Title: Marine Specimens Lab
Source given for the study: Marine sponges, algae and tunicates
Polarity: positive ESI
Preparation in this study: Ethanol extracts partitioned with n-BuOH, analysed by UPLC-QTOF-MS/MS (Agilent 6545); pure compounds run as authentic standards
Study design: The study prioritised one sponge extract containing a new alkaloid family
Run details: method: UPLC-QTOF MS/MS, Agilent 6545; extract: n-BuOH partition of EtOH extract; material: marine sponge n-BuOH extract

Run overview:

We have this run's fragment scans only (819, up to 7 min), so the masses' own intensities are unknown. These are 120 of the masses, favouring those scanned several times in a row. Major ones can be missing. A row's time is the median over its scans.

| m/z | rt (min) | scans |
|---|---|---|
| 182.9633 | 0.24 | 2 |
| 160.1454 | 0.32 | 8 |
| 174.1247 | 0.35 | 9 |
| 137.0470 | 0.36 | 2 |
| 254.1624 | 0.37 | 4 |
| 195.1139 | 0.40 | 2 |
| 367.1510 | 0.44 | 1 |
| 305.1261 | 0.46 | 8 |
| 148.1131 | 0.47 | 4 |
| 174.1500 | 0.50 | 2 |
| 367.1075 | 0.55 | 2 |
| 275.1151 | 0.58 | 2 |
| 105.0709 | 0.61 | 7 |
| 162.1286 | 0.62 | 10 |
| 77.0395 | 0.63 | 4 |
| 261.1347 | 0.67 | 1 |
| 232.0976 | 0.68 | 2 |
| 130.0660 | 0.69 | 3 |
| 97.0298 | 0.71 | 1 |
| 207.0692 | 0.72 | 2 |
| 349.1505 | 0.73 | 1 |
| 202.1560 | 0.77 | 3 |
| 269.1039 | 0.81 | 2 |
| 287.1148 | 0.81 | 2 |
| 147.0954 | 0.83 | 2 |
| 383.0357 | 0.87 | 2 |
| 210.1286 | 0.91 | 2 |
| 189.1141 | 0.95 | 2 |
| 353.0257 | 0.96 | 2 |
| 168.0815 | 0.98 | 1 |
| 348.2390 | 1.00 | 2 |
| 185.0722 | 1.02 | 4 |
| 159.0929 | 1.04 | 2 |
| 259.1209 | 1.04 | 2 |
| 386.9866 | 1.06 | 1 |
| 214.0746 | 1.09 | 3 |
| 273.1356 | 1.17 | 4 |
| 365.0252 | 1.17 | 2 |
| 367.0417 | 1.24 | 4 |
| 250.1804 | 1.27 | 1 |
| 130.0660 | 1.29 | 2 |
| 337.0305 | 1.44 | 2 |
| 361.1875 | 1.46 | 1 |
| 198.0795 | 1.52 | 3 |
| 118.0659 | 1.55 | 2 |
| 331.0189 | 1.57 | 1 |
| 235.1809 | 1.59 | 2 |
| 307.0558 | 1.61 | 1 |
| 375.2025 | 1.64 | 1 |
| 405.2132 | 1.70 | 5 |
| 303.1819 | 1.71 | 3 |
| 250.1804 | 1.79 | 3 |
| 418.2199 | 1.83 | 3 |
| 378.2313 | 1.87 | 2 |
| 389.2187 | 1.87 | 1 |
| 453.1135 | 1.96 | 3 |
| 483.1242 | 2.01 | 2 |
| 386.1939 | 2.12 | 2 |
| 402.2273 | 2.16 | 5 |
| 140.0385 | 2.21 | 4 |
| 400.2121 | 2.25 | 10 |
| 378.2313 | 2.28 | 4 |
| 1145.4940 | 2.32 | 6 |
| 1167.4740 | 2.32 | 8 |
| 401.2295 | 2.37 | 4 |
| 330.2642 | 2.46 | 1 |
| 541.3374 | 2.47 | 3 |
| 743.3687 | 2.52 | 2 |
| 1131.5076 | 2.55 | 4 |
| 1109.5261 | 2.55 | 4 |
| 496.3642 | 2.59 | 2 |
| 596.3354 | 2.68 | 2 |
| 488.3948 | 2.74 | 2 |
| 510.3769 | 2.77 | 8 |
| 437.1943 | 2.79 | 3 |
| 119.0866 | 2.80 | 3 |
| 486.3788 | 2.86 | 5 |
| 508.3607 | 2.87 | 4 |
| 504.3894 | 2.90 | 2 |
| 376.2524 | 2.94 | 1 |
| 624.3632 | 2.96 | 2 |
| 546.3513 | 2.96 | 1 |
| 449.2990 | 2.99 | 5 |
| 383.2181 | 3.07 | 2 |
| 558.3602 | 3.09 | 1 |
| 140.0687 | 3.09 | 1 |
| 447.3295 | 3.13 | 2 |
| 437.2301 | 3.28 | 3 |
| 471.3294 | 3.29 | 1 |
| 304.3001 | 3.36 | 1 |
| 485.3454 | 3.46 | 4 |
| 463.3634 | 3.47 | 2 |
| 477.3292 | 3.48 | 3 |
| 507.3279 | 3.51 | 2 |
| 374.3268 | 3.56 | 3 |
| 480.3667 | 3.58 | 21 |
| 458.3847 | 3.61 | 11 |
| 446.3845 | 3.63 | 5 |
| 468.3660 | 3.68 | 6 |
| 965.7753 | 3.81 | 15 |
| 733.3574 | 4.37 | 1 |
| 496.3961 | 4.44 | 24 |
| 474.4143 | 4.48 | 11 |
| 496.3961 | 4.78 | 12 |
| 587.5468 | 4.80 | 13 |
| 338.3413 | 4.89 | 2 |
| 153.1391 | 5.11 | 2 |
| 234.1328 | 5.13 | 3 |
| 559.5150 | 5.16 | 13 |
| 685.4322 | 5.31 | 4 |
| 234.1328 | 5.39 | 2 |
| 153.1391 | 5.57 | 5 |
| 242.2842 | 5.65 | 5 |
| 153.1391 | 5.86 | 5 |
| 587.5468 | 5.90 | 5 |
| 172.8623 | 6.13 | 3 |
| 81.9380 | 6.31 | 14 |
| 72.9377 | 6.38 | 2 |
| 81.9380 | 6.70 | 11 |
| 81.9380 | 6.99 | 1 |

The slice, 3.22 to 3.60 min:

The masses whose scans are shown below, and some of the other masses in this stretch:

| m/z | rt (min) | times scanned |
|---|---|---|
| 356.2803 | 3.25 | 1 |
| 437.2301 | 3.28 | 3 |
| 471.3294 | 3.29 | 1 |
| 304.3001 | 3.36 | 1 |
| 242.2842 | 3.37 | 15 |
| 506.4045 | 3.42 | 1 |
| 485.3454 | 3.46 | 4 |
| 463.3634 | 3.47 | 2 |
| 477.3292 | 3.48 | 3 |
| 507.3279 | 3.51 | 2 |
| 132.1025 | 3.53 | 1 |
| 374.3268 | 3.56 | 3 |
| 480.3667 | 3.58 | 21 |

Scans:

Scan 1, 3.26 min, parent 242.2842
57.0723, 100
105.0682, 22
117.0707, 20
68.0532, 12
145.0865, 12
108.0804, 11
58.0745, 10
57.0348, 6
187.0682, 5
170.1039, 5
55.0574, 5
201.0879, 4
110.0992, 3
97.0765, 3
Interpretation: Ion formula probably C16H36N+. Much of the strong signal is not assigned to this ion.

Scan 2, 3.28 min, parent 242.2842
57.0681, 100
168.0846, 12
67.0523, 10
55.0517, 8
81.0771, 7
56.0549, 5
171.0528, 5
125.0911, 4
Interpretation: The ion is C16H36N+. This scan alone may not settle the call. Much of the strong signal is not assigned to this ion.

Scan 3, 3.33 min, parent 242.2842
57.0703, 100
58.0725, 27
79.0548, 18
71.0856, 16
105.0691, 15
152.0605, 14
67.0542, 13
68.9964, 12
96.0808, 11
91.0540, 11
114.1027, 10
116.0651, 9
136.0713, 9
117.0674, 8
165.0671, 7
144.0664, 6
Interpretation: The ion is C16H36N+.

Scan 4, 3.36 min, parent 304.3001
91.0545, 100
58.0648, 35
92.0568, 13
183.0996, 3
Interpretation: [M]+ of C21H38N: Benzododecinium, CCCCCCCCCCCC[N+](C)(C)Cc1ccccc1, or an isomer much like it. Likely class: Benzene and substituted derivatives. This scan alone may not settle the call.
Peaks:
  91.0545 C7H7+
  58.0648 C3H8N+

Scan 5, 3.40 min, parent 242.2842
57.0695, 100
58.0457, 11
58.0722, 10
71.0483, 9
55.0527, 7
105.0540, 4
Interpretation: The ion is C16H36N+. Likely class: Organonitrogen compounds. This scan alone may not settle the call.
Peaks:
  57.0695 C4H9+
  55.0527 C4H7+

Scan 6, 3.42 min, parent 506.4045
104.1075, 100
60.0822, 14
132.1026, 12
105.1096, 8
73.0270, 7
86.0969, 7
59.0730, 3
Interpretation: Small ions: 104.1075 C5H14NO+, 86.0969 C5H12N+, 73.0270 C3H5O2+, 60.0822 C3H10N+. Possible markers: 104.1075 (choline). Formula candidates: C27H56NO7+ 0.66. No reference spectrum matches.

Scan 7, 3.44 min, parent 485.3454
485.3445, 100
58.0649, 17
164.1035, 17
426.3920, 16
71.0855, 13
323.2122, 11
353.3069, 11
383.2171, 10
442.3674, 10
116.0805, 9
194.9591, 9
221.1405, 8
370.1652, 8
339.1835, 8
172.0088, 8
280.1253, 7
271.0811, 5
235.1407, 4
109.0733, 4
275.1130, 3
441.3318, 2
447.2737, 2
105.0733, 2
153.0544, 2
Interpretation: Ion formula probably C27H49O7+. This ion alone may not settle the call.

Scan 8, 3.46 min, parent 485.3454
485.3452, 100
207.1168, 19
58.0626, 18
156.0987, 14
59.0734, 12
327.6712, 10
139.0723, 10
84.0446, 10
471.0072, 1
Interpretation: The ion is C25H50NaO7+. This ion alone may not settle the call.

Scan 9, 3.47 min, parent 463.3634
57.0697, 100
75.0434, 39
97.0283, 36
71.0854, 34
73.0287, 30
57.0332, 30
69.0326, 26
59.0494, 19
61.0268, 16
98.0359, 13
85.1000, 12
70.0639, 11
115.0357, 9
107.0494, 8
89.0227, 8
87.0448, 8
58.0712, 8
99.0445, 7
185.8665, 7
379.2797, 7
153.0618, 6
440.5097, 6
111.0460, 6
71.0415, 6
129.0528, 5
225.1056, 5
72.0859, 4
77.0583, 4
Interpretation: Small ions: 89.0227 C3H5O3+, 87.0448 C4H7O2+, 85.1000 C6H13+, 75.0434 C3H7O2+, 73.0287 C3H5O2+, 71.0854 C5H11+, 70.0639 C4H8N+, 61.0268 C2H5O2+, 59.0494 C3H7O+, 57.0697 C4H9+, 57.0332 C3H5O+. Formula candidates: C26H47N4O3+ 0.17. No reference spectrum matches.

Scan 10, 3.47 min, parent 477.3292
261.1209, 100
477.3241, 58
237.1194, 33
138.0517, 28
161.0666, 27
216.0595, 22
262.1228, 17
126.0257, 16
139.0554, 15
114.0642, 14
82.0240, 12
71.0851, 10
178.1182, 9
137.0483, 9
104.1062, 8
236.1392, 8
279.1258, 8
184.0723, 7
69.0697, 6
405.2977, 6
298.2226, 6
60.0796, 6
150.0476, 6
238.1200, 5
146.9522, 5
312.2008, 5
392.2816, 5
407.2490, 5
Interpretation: Small ions: 104.1062 C5H14NO+, 71.0851 C5H11+, 69.0697 C5H9+, 60.0796 C3H10N+. No formula scored well. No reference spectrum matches.

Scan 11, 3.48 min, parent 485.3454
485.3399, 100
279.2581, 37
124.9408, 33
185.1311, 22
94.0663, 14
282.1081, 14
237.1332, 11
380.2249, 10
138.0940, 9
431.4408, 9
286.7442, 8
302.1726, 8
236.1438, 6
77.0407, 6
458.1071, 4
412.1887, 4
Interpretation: The ion is C25H50NaO7+. This ion alone may not settle the call.

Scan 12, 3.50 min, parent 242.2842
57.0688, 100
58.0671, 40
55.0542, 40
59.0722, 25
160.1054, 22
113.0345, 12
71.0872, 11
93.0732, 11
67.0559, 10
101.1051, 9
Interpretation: The ion is C16H36N+. Likely class: Organonitrogen compounds. This scan alone may not settle the call.
Peaks:
  57.0688 C4H9+
  55.0542 C4H7+

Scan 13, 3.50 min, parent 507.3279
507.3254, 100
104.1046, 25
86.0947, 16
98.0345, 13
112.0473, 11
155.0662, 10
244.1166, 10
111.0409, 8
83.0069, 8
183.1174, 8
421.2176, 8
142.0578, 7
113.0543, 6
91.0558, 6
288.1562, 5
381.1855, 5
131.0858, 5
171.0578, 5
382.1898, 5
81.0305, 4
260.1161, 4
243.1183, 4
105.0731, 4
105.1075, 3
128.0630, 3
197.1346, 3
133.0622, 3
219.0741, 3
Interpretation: Small ions: 131.0858 C10H11+. No formula scored well. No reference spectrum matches.

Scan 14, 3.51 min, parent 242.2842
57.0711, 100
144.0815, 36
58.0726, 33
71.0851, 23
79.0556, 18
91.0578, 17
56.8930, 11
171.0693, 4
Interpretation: The ion is C16H36N+. Likely class: Organonitrogen compounds. This scan alone may not settle the call.
Peaks:
  71.0851 C5H11+
  57.0711 C4H9+

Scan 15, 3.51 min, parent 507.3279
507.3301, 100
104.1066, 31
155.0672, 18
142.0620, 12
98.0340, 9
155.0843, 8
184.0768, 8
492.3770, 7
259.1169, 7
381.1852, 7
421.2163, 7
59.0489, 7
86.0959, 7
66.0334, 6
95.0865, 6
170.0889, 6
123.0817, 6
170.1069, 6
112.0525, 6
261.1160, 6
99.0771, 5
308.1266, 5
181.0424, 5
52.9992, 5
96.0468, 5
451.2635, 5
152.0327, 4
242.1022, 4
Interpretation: Losses from the precursor: C4H8 to 451.2635. Small ions: 123.0817 C8H11O+, 104.1066 C5H14NO+, 95.0865 C7H11+, 86.0959 C5H12N+, 59.0489 C3H7O+. Possible markers: 104.1066 (choline), 86.0959 (leucine or isoleucine immonium). No formula scored well. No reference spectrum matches.

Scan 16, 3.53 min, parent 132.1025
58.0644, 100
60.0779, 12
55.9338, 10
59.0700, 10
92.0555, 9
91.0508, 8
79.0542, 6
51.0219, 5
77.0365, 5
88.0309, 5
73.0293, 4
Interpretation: The ion is C6H14NO2+. This scan alone may not settle the call.
Peaks:
  79.0542 C6H7+ (loss of 2 H2O + NH3)
  73.0293 C3H5O2+ (loss of C3H9N)
  58.0644 C3H8N+ (loss of C3H6O2)
  51.0219 C4H3+
Possible structures (probability):
  0.30 Alanine betaine, CC(C(=O)[O-])[N+](C)(C)C as [M+H]+
  0.06 (2-methoxy-2-oxoethyl)-trimethylazanium, COC(=O)C[N+](C)(C)C as [M]+
  0.04 Beta-alanine betaine, C[N+](C)(C)CCC(=O)[O-] as [M+H]+
  0.03 (3-hydroxy-2-oxopropyl)-trimethylazanium, C[N+](C)(C)CC(=O)CO as [M]+
  0.57 something else

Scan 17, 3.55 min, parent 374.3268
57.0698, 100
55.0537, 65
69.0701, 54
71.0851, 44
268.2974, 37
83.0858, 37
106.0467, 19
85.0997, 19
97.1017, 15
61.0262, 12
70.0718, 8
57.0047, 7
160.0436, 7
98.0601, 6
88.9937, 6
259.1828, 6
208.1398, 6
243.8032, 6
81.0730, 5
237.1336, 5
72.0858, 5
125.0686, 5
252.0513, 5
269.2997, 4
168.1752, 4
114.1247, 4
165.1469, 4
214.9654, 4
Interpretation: Ion formula probably C21H44NO4+.
Peaks:
  268.2974 C18H38N+
  168.1752 C11H22N+
  98.0601 C5H8NO+
  97.1017 C7H13+
  85.0997 C6H13+
  83.0858 C6H11+
  71.0851 C5H11+
  69.0701 C5H9+
  57.0698 C4H9+
  55.0537 C4H7+

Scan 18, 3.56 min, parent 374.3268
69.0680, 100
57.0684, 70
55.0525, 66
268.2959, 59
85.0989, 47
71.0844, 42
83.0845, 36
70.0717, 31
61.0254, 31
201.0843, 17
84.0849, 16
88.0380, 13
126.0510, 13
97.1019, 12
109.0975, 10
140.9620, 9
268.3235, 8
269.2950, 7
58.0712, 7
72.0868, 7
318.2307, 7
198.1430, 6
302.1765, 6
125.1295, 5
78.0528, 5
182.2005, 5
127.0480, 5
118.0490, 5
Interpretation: Small ions: 97.1019 C7H13+, 88.0380 C3H6NO2+, 83.0845 C6H11+, 71.0844 C5H11+, 57.0684 C4H9+. No formula scored well. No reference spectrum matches.

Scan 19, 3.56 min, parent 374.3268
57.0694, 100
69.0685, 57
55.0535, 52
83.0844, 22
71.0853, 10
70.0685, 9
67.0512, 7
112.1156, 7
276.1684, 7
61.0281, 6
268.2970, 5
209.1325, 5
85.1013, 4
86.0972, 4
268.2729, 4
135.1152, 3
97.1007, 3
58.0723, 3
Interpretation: Ion formula probably C21H44NO4+.
Peaks:
  268.2970 C18H38N+
  86.0972 C5H12N+
  85.1013 C6H13+
  83.0844 C6H11+
  71.0853 C5H11+
  69.0685 C5H9+
  61.0281 C2H5O2+
  57.0694 C4H9+
  55.0535 C4H7+

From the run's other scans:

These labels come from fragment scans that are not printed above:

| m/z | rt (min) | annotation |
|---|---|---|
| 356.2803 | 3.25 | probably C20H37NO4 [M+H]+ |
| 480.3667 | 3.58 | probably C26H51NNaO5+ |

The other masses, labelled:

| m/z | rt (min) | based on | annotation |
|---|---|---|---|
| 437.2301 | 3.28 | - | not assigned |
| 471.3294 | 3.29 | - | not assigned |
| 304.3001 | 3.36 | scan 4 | likely Benzododecinium or an isomer, C21H38N [M]+, usually a lab contaminant |
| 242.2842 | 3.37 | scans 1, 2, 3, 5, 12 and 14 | tentatively C16H36N+ (the spectrum may be mixed) |
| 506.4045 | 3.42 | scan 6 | not assigned |
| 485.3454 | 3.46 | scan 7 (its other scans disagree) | tentatively C27H49O7+ |
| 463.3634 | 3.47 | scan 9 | not assigned |
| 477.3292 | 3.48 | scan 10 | not assigned |
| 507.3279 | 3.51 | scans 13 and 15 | not assigned |
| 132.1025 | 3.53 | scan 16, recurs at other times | probably C6H14NO2+ (perhaps background, or a peak's tail) |
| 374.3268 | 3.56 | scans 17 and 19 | tentatively C21H44NO4+ |